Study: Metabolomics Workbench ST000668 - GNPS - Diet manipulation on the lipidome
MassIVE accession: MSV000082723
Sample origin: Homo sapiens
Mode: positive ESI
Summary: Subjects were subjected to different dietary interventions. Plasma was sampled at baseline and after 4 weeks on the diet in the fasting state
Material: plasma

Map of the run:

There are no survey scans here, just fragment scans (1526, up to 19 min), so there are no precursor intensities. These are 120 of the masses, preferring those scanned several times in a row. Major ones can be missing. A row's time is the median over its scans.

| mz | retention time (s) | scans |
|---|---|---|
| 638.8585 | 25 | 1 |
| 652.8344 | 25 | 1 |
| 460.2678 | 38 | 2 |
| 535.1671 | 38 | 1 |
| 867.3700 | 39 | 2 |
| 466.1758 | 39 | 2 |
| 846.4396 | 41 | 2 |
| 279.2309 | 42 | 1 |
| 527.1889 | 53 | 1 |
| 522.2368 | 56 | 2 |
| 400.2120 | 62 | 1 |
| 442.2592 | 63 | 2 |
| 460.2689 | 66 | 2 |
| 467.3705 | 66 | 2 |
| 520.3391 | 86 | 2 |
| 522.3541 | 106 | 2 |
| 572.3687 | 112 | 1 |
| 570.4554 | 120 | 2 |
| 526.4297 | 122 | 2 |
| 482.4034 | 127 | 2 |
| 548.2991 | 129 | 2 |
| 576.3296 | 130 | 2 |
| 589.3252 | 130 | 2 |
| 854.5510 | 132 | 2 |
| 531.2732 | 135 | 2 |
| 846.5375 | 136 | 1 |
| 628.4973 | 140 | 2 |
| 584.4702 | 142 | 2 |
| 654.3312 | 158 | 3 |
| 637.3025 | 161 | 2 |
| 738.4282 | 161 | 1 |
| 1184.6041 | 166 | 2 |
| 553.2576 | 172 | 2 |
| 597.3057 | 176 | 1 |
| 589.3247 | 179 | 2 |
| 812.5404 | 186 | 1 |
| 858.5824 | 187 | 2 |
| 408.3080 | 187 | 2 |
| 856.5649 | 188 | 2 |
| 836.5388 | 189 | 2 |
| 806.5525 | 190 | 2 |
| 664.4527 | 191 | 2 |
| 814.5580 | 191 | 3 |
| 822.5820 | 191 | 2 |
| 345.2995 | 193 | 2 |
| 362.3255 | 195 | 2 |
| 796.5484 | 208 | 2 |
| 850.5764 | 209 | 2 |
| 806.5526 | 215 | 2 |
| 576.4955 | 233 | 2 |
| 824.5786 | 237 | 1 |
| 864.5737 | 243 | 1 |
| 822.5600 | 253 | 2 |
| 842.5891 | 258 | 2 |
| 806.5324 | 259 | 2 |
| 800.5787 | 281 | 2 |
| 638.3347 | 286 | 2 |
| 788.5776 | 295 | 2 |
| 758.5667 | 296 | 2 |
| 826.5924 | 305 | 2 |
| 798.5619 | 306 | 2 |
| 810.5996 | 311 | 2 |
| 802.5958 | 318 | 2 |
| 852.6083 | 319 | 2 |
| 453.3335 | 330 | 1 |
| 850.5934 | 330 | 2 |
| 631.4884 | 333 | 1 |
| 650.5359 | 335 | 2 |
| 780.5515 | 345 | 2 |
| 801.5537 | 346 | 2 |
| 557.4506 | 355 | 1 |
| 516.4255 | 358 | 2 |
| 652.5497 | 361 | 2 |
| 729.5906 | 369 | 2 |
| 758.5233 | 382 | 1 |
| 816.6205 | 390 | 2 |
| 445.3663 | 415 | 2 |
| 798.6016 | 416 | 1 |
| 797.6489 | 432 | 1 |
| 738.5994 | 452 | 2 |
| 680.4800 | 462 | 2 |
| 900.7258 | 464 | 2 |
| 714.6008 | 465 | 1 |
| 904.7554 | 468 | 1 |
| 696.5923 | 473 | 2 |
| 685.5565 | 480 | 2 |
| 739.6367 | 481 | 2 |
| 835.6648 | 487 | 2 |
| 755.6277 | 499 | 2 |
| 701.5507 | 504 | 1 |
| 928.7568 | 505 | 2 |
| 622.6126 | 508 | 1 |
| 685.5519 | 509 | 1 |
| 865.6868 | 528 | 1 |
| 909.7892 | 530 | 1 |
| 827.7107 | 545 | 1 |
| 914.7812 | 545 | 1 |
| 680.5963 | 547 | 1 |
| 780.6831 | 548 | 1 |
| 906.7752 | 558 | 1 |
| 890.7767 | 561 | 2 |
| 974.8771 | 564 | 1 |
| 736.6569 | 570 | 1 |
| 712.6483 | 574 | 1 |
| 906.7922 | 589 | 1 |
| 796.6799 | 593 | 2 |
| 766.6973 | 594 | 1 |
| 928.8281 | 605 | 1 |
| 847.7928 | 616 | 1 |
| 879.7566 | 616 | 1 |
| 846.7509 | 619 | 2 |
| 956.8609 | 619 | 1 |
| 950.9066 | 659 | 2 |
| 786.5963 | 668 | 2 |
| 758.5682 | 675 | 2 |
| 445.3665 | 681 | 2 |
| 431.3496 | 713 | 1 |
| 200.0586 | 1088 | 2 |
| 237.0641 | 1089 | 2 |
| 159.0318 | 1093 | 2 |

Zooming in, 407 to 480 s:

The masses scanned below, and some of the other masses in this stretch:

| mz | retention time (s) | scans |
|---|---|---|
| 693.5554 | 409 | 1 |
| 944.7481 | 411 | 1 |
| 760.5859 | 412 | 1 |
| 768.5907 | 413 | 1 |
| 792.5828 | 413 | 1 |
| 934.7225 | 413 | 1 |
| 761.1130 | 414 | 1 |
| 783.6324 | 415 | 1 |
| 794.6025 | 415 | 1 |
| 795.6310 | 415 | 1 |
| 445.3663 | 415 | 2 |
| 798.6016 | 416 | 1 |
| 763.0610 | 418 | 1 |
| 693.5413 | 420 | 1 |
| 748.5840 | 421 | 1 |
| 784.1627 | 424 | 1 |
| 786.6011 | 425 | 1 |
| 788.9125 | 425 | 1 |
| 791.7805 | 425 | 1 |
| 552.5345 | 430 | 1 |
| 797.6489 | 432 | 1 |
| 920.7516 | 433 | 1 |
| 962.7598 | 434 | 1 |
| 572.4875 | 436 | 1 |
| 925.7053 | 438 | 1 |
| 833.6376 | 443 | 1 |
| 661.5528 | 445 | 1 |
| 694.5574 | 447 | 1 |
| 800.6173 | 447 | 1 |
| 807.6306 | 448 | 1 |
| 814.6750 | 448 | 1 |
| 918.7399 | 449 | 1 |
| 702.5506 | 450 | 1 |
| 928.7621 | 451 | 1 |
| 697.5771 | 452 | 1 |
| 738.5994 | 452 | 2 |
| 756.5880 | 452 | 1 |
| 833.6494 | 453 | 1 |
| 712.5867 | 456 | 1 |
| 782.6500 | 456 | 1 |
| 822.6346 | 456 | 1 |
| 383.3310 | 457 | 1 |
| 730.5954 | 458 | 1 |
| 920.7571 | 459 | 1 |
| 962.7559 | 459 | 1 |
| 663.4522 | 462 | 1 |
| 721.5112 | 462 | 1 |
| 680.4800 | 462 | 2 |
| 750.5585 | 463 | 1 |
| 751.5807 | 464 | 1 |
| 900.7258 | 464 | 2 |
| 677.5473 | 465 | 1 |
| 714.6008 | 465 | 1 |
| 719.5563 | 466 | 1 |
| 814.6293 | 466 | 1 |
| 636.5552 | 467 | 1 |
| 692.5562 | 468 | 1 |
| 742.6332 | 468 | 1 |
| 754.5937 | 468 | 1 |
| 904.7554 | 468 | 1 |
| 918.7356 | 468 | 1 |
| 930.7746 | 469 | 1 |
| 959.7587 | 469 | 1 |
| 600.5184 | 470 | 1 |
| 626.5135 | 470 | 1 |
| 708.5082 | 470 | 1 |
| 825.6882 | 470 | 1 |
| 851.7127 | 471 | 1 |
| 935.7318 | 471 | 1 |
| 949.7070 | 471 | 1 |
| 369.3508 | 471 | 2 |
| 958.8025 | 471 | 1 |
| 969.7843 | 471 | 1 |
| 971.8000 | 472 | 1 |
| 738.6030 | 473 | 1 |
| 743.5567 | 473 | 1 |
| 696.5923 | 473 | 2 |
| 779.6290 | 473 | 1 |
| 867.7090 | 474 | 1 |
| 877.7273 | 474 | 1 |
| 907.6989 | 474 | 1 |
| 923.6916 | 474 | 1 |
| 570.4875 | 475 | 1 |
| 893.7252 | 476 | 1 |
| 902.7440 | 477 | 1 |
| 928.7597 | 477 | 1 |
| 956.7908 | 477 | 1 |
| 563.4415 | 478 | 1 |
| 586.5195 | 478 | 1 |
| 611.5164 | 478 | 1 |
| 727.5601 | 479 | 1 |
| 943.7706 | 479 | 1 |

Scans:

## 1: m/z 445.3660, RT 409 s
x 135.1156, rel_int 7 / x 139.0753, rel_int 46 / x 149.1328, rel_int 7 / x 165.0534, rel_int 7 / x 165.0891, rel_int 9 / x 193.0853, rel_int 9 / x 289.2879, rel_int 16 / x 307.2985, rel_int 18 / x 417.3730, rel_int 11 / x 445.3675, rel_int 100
Ion formula C29H49O3+; adduct and structure open.
Annotated peaks: m/z 445.3675 C29H49O3+ precursor | m/z 417.3730 C28H49O2+ | m/z 307.2985 C21H39O+ | m/z 289.2879 C21H37+ | m/z 193.0853 C11H13O3+ | m/z 165.0534 C9H9O3+ | m/z 149.1328 C11H17+ | m/z 139.0753 C8H11O2+ | m/z 135.1156 C10H15+

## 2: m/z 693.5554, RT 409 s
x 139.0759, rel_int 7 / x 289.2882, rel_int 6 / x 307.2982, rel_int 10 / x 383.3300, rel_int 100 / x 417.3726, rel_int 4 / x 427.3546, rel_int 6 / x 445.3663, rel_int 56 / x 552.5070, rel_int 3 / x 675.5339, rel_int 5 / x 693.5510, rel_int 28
By mass alone: 139.0759 C8H11O2+. Formula candidates: C44H73N2O4+ 0.16. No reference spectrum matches.

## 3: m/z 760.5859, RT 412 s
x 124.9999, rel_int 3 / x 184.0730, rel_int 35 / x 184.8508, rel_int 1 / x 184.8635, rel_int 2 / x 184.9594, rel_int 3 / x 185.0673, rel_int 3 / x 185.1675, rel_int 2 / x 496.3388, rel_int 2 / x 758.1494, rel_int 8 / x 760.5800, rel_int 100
[M+H]+ of PC 34:1, C42H82NO8P (rule-based lipid annotation).
Annotated peaks: m/z 760.5800 C42H83NO8P+ precursor | m/z 496.3388 C24H51NO7P+ | m/z 184.0730 C5H15NO4P+ | m/z 124.9999 C2H6O4P+

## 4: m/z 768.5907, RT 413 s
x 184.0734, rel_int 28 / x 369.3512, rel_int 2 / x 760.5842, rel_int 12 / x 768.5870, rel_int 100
Lipid: PC O-36:4 (C44H82NO7P, [M+H]+).
Annotated peaks: m/z 768.5870 C44H83NO7P+ precursor | m/z 369.3512 C27H45+ | m/z 184.0734 C5H15NO4P+

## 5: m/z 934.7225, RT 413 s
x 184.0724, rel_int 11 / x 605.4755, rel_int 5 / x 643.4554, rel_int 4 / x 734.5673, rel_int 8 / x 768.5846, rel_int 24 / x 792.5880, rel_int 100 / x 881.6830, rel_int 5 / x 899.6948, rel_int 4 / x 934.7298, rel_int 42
Ion formula probably C55H101NO8P+.
Annotated peaks: m/z 934.7298 C55H101NO8P+ precursor | m/z 792.5880 C46H83NO7P+ | m/z 768.5846 C44H83NO7P+ | m/z 734.5673 C40H81NO8P+ | m/z 184.0724 C5H15NO4P+

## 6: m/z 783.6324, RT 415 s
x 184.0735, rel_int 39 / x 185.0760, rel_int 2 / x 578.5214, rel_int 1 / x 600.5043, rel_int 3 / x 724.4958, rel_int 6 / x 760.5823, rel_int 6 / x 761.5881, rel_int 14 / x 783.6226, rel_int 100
Level 3: SM 40:3;O2 | C45H87N2O6P | [M+H]+.
Annotated peaks: m/z 184.0735 C5H15NO4P+

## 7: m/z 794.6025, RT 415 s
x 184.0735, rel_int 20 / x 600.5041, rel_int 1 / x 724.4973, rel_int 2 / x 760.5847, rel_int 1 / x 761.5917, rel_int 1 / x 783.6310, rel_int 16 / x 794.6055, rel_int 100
Lipid: PC O-38:5 (C46H84NO7P, [M+H]+).
Annotated peaks: m/z 794.6055 C46H85NO7P+ precursor | m/z 184.0735 C5H15NO4P+

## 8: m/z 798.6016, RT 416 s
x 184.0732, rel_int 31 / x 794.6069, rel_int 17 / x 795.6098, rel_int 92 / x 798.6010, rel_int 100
Ion formula probably C45H85NO8P+. This scan alone may not settle the call.

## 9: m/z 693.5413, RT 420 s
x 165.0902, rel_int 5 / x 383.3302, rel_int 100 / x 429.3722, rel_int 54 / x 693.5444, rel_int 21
Formula candidates: C45H73O5+ 0.61; C40H73N2O7+ 0.26. Top candidate: [M+H]+ of C45H72O5. Under C45H73O5+: fragments: 429.3722 C29H49O2+, 383.3302 C27H43O+, 165.0902 C10H13O2+. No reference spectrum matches.

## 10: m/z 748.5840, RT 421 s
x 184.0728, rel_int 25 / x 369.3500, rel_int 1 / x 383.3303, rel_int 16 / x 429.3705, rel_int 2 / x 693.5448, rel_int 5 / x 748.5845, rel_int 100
Lipid: PC 33:0 (C41H82NO8P, [M+H]+).
Annotated peaks: m/z 748.5845 C41H83NO8P+ precursor | m/z 383.3303 C27H43O+ | m/z 369.3500 C27H45+ | m/z 184.0728 C5H15NO4P+

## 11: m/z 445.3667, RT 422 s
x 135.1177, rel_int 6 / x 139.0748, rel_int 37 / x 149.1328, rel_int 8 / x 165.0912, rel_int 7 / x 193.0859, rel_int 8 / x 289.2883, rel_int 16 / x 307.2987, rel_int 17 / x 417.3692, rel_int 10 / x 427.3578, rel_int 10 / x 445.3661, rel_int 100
Ion formula C29H49O3+; adduct and structure open.
Annotated peaks: m/z 445.3661 C29H49O3+ precursor | m/z 427.3578 C29H47O2+ | m/z 417.3692 C28H49O2+ | m/z 307.2987 C21H39O+ | m/z 289.2883 C21H37+ | m/z 193.0859 C11H13O3+ | m/z 165.0912 C10H13O2+ | m/z 149.1328 C11H17+ | m/z 139.0748 C8H11O2+

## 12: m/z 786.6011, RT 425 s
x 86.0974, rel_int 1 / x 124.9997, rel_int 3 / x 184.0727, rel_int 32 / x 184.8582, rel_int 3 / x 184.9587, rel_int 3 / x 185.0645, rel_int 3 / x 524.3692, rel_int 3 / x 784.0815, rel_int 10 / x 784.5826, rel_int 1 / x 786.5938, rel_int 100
phosphatidylcholine; PC 36:2; C44H84NO8P; [M+H]+.
Annotated peaks: m/z 786.5938 C44H85NO8P+ precursor | m/z 524.3692 C26H55NO7P+ | m/z 184.0727 C5H15NO4P+ | m/z 124.9997 C2H6O4P+

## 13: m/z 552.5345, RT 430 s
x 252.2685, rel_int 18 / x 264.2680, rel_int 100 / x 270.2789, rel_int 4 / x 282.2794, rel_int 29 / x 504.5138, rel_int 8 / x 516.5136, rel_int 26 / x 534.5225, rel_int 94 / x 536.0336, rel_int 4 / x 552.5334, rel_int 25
Fragments are those of a ceramide. Mass fits Cer 18:1;O2/17:0, C35H69NO3, as [M+H]+.
Annotated peaks: m/z 552.5334 C35H70NO3+ precursor | m/z 534.5225 C35H68NO2+ | m/z 516.5136 C35H66NO+ | m/z 504.5138 C34H66NO+ | m/z 282.2794 C18H36NO+ | m/z 264.2680 C18H34N+ | m/z 252.2685 C17H34N+

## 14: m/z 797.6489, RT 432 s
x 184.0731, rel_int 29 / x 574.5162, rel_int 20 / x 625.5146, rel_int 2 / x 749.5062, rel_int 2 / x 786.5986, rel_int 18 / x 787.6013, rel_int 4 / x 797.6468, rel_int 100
Ion formula C46H90N2O6P+; adduct and structure open.
Annotated peaks: m/z 797.6468 C46H90N2O6P+ precursor | m/z 574.5162 C37H68NO3+ | m/z 184.0731 C5H15NO4P+

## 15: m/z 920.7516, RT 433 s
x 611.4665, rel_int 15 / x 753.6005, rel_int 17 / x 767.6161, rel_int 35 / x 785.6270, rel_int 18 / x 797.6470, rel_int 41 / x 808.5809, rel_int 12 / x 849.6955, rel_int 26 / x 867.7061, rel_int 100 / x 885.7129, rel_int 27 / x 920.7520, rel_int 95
Ion formula probably C55H102NO9+.
Annotated peaks: m/z 920.7520 C55H102NO9+ precursor | m/z 885.7129 C55H97O8+ | m/z 867.7061 C55H95O7+ | m/z 849.6955 C55H93O6+ | m/z 797.6470 C47H89O9+

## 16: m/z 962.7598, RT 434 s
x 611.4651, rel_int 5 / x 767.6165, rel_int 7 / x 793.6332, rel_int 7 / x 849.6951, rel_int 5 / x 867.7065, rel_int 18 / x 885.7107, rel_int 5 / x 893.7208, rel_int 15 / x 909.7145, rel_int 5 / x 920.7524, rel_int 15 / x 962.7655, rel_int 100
Precursor loses C2H2O to 920.7524. No formula scored well. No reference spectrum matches.

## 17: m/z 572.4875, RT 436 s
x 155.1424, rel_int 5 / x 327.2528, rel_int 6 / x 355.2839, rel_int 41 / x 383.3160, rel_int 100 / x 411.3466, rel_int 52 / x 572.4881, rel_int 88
[M+NH4]+ of TG 30:0, C33H62O6 (rule-based lipid annotation).
Annotated peaks: m/z 572.4881 C33H66NO6+ precursor | m/z 411.3466 C25H47O4+ | m/z 383.3160 C23H43O4+ | m/z 355.2839 C21H39O4+ | m/z 327.2528 C19H35O4+ | m/z 155.1424 C10H19O+

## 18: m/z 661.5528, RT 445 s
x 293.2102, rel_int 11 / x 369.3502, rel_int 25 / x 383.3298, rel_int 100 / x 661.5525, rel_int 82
Formula candidates: C45H73O3+ 0.78; C40H73N2O5+ 0.20. Top candidate: [M+H]+ of C45H72O3. Under C45H73O3+: assigned product ions: 383.3298 C27H43O+, 369.3502 C27H45+, 293.2102 C18H29O3+. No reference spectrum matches.

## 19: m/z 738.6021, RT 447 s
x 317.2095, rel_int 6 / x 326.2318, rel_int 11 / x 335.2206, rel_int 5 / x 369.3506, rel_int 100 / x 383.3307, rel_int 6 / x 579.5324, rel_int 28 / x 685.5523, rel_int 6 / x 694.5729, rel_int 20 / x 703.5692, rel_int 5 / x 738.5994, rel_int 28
Ion formula C47H80NO5+; adduct and structure open.
Annotated peaks: m/z 738.5994 C47H80NO5+ precursor | m/z 694.5729 C45H76NO4+ | m/z 685.5523 C47H73O3+ | m/z 579.5324 C37H71O4+ | m/z 383.3307 C27H43O+ | m/z 369.3506 C27H45+ | m/z 335.2206 C20H31O4+ | m/z 326.2318 C18H32NO4+ | m/z 317.2095 C20H29O3+

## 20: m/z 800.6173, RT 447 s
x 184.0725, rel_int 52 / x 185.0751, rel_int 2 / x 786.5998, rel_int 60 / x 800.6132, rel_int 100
Ion formula C45H87NO8P+; adduct and structure open.
Annotated peaks: m/z 800.6132 C45H87NO8P+ precursor | m/z 786.5998 C44H85NO8P+ | m/z 184.0725 C5H15NO4P+

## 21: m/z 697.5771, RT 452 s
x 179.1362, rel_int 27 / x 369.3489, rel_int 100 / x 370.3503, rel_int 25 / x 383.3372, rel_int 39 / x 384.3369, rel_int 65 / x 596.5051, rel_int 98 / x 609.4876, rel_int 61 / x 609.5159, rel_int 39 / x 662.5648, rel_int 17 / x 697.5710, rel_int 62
No formula scored well. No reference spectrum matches.

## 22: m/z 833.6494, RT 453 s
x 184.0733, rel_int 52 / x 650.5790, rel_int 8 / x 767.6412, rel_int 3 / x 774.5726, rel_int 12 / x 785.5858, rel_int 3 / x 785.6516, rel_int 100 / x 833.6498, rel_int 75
[M+Na]+ of SM 42:3;O2, C47H91N2O6P.
Annotated peaks: m/z 833.6498 C47H91N2NaO6P+ precursor | m/z 774.5726 C44H82NNaO6P+

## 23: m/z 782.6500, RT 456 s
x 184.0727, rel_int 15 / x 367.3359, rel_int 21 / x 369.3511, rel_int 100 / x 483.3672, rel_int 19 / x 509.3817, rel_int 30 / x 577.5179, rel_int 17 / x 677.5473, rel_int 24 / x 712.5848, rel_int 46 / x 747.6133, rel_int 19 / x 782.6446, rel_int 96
Ion formula probably C46H88NO8+.
Annotated peaks: m/z 782.6446 C46H88NO8+ precursor | m/z 747.6133 C46H83O7+ | m/z 712.5848 C45H78NO5+ | m/z 577.5179 C37H69O4+ | m/z 509.3817 C30H53O6+ | m/z 483.3672 C28H51O6+ | m/z 369.3511 C27H45+ | m/z 367.3359 C27H43+

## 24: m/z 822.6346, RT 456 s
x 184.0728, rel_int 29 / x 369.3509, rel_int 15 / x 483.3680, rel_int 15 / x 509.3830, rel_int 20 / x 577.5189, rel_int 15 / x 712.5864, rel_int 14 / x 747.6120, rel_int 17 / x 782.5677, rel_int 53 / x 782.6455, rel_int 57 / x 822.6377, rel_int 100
ether phosphatidylcholine; PC O-40:5; C48H88NO7P; [M+H]+.
Annotated peaks: m/z 822.6377 C48H89NO7P+ precursor | m/z 577.5189 C37H69O4+ | m/z 369.3509 C27H45+ | m/z 184.0728 C5H15NO4P+

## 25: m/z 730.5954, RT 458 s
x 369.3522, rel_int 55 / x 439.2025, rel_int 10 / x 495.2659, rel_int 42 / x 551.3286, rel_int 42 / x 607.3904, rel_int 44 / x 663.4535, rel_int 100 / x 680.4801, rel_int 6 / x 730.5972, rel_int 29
Ion formula probably C45H80NO6+. Another ion of the same compound would help confirm this. Some main peaks are unassigned, so the spectrum may be mixed.

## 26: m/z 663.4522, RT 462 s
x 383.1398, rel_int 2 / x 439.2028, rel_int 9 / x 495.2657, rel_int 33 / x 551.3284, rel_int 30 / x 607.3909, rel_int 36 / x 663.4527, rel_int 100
Putatively Tris(2,4-di-tert-butylphenyl)phosphate (C42H63O4P, [M+H]+): CC(C)(C)c1ccc(OP(=O)(Oc2ccc(C(C)(C)C)cc2C(C)(C)C)Oc2ccc(C(C)(C)C)cc2C(C)(C)C)c(C(C)(C)C)c1.
Annotated peaks: m/z 663.4527 C42H64O4P+ precursor | m/z 607.3909 C38H56O4P+ | m/z 551.3284 C34H48O4P+ | m/z 495.2657 C30H40O4P+ | m/z 439.2028 C26H32O4P+ | m/z 383.1398 C22H24O4P+

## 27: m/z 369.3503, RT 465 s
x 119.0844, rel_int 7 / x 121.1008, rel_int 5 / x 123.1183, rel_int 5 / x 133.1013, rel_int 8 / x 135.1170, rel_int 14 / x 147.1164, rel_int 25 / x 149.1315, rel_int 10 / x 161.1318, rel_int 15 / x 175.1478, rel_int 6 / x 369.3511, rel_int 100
Ion formula C27H45+; adduct and structure open. Likely class: Steroids and steroid derivatives. May be an in-source fragment.
Annotated peaks: m/z 369.3511 C27H45+ precursor | m/z 175.1478 C13H19+ | m/z 161.1318 C12H17+ | m/z 149.1315 C11H17+ | m/z 147.1164 C11H15+ | m/z 135.1170 C10H15+ | m/z 133.1013 C10H13+ | m/z 121.1008 C9H13+ | m/z 119.0844 C9H11+

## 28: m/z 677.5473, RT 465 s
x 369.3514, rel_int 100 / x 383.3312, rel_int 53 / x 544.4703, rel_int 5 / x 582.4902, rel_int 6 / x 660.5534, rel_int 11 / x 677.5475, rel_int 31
Ion formula probably C45H73O4+.
Annotated peaks: m/z 677.5475 C45H73O4+ precursor | m/z 383.3312 C27H43O+ | m/z 369.3514 C27H45+

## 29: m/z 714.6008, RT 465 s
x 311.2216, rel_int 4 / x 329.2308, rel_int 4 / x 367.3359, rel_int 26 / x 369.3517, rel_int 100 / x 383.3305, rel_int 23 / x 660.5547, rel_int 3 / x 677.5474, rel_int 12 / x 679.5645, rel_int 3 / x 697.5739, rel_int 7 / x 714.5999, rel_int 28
A weak lead: CE 18:2;O3, C45H76O5, [M+NH4]+.
Annotated peaks: m/z 714.5999 C45H80NO5+ precursor | m/z 697.5739 C45H77O5+ | m/z 383.3305 C27H43O+ | m/z 369.3517 C27H45+ | m/z 367.3359 C27H43+

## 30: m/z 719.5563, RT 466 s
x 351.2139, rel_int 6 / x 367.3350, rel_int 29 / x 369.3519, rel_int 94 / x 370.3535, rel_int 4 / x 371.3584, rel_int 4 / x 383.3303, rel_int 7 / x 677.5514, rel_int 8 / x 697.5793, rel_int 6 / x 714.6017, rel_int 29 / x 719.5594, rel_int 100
Appears at about the same time as scan 29, and together they fit one molecule, C45H76O5, as [M+NH4]+ there and [M+Na]+ here. Going by this scan only: Ion formula probably C47H75O5+.
Annotated peaks: m/z 719.5594 C47H75O5+ precursor | m/z 677.5514 C45H73O4+ | m/z 383.3303 C27H43O+ | m/z 369.3519 C27H45+ | m/z 367.3350 C27H43+ | m/z 351.2139 C20H31O5+

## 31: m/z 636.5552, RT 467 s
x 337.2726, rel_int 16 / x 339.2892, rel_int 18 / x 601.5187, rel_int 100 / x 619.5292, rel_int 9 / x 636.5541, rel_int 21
Ion formula C39H74NO5+; adduct and structure open.
Annotated peaks: m/z 636.5541 C39H74NO5+ precursor | m/z 619.5292 C39H71O5+ | m/z 601.5187 C39H69O4+ | m/z 339.2892 C21H39O3+ | m/z 337.2726 C21H37O3+

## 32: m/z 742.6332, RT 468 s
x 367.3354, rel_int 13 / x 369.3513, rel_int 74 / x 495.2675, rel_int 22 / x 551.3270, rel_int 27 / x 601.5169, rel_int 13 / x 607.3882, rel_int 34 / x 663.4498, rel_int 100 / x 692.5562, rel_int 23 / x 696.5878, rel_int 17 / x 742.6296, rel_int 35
Ion formula probably C47H84NO5+. Some main peaks are unassigned, so the spectrum may be mixed.

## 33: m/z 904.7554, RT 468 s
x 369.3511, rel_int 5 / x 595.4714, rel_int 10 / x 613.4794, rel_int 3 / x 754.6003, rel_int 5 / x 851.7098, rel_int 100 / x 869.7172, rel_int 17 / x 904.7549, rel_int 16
Ion formula probably C55H102NO8+.
Annotated peaks: m/z 904.7549 C55H102NO8+ precursor | m/z 869.7172 C55H97O7+ | m/z 851.7098 C55H95O6+ | m/z 369.3511 C27H45+

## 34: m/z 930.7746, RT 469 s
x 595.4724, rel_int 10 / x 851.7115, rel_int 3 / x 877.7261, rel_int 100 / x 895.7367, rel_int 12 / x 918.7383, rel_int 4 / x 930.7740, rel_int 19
Ion formula probably C57H104NO8+.
Annotated peaks: m/z 930.7740 C57H104NO8+ precursor | m/z 895.7367 C57H99O7+ | m/z 877.7261 C57H97O6+

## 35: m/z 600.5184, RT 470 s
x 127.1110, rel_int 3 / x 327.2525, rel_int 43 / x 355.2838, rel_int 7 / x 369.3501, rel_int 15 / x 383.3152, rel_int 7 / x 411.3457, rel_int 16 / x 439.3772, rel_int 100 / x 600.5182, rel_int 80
triacylglycerol; TG 32:0; C35H66O6; [M+NH4]+.
Annotated peaks: m/z 600.5182 C35H70NO6+ precursor | m/z 439.3772 C27H51O4+ | m/z 411.3457 C25H47O4+ | m/z 383.3152 C23H43O4+ | m/z 355.2838 C21H39O4+ | m/z 327.2525 C19H35O4+

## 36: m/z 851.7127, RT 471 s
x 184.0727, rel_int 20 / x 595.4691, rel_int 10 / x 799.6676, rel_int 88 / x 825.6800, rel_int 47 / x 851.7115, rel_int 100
Ion formula probably C55H95O6+.

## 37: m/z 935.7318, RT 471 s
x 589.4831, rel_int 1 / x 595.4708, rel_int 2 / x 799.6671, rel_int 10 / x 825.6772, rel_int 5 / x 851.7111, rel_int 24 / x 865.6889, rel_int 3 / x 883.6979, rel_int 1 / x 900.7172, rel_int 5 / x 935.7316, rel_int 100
Ion formula probably C57H100NaO8+.
Annotated peaks: m/z 935.7316 C57H100NaO8+ precursor | m/z 825.6772 C56H89O4+

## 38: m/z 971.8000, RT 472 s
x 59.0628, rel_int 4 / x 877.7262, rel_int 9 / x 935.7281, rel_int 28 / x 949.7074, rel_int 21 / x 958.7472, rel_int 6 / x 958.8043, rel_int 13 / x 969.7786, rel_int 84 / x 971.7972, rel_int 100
Ion formula probably C59H107N2O8+. Another ion of the same compound would help confirm this.

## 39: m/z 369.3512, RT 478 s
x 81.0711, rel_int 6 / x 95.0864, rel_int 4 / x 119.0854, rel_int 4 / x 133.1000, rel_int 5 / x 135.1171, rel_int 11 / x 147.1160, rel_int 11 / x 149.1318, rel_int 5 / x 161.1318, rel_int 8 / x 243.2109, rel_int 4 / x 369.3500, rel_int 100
Ion formula C27H45+; adduct and structure open.
Annotated peaks: m/z 369.3500 C27H45+ precursor | m/z 243.2109 C18H27+ | m/z 161.1318 C12H17+ | m/z 149.1318 C11H17+ | m/z 147.1160 C11H15+ | m/z 135.1171 C10H15+ | m/z 133.1000 C10H13+ | m/z 119.0854 C9H11+ | m/z 95.0864 C7H11+

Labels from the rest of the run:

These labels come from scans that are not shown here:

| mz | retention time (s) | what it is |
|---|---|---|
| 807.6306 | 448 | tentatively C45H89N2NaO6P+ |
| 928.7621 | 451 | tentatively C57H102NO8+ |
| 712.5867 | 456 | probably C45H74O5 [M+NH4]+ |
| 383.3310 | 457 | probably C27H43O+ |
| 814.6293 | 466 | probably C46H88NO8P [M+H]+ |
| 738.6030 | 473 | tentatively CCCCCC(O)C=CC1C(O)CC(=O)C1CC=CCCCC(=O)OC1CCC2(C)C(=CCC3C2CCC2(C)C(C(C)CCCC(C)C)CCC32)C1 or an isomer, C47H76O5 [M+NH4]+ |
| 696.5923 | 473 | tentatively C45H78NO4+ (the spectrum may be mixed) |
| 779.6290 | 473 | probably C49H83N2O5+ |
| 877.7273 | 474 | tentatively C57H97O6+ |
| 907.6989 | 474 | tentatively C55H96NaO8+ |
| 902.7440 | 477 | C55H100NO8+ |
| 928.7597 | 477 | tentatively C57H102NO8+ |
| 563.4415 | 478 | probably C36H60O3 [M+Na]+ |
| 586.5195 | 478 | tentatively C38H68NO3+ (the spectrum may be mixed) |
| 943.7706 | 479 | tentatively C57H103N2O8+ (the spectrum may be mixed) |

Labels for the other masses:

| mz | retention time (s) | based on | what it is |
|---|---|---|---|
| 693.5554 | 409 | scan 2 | no label |
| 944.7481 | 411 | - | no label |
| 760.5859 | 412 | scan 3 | PC 34:1, C42H82NO8P [M+H]+ |
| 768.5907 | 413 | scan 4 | PC O-36:4, C44H82NO7P [M+H]+ |
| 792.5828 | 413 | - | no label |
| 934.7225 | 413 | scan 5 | tentatively C55H101NO8P+ |
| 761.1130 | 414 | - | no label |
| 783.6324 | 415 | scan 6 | SM 40:3;O2, C45H87N2O6P [M+H]+ |
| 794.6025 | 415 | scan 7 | PC O-38:5, C46H84NO7P [M+H]+ |
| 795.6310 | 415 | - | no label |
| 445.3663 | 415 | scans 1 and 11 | C29H49O3+ |
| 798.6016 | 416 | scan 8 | tentatively C45H85NO8P+ |
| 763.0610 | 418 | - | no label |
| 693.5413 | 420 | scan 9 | no label |
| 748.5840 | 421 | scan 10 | PC 33:0, C41H82NO8P [M+H]+ |
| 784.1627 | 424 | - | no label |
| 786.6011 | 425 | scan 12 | PC 36:2, C44H84NO8P [M+H]+ |
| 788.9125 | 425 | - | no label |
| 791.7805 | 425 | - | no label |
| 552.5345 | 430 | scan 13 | Cer 18:1;O2/17:0, C35H69NO3 [M+H]+ |
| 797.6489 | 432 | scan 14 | C46H90N2O6P+ |
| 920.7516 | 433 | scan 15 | tentatively C55H102NO9+ |
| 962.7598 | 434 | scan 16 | no label |
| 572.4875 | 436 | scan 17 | TG 30:0, C33H62O6 [M+NH4]+ |
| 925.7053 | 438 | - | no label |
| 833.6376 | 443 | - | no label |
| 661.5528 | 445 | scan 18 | no label |
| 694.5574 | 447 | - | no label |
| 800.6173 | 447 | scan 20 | C45H87NO8P+ |
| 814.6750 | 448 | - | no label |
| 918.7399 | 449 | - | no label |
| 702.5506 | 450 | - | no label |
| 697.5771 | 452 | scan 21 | no label |
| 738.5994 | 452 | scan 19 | C47H80NO5+ |
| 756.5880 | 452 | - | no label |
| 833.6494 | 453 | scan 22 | SM 42:3;O2, C47H91N2O6P [M+Na]+ |
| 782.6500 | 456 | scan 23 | tentatively C46H88NO8+ |
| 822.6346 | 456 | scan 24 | PC O-40:5, C48H88NO7P [M+H]+ |
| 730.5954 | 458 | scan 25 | tentatively C45H80NO6+ (the spectrum may be mixed) |
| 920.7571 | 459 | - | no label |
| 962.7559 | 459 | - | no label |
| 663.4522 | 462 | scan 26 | putatively Tris(2,4-di-tert-butylphenyl)phosphate, C42H63O4P [M+H]+, usually a lab contaminant |
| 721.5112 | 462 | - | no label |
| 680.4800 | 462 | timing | probably [M+NH4]+ of the molecule that gives 663.4522 (putatively Tris(2,4-di-tert-butylphenyl)phosphate), usually a lab contaminant |
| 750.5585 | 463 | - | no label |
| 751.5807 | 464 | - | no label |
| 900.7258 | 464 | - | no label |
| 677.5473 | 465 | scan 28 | tentatively C45H73O4+ |
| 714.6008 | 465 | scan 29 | tentatively CE 18:2;O3, C45H76O5 [M+NH4]+ |
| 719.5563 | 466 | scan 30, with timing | tentatively C47H75O5+, though it may just be [M+Na]+ of the molecule that gives 714.6008 (tentatively CE 18:2;O3) |
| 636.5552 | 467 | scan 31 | C39H74NO5+ |
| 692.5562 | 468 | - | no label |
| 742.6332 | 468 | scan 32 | tentatively C47H84NO5+ (the spectrum may be mixed) |
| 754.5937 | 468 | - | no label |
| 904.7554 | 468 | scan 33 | tentatively C55H102NO8+ |
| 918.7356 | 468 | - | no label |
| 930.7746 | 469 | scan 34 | tentatively C57H104NO8+ |
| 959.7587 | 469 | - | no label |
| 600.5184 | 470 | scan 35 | TG 32:0, C35H66O6 [M+NH4]+ |
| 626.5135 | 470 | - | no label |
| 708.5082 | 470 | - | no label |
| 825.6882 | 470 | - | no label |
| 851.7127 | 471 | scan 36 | tentatively C55H95O6+ |
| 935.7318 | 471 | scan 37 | tentatively C57H100NaO8+ |
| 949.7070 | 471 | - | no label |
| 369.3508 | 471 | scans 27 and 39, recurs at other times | C27H45+ (perhaps background, or a peak's tail) |
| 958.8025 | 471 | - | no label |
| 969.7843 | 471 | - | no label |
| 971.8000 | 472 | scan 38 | tentatively C59H107N2O8+ |
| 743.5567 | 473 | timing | probably [M+Na]+ of the molecule that gives 738.6030 (C47H76O5) |
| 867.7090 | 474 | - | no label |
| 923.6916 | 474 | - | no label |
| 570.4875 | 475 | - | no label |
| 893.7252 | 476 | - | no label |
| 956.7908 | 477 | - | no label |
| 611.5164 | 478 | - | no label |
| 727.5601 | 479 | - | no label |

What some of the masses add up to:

- At 462 s, 2 masses probably come from one molecule, putatively Tris(2,4-di-tert-butylphenyl)phosphate (C42H63O4P), usually a lab contaminant: 663.4522 [M+H]+ and 680.4800 [M+NH4]+.
- At 473 s, 2 masses probably come from one molecule, tentatively CCCCCC(O)C=CC1C(O)CC(=O)C1CC=CCCCC(=O)OC1CCC2(C)C(=CCC3C2CCC2(C)C(C(C)CCCC(C)C)CCC32)C1 or an isomer (C47H76O5): 738.6030 [M+NH4]+ and 743.5567 [M+Na]+.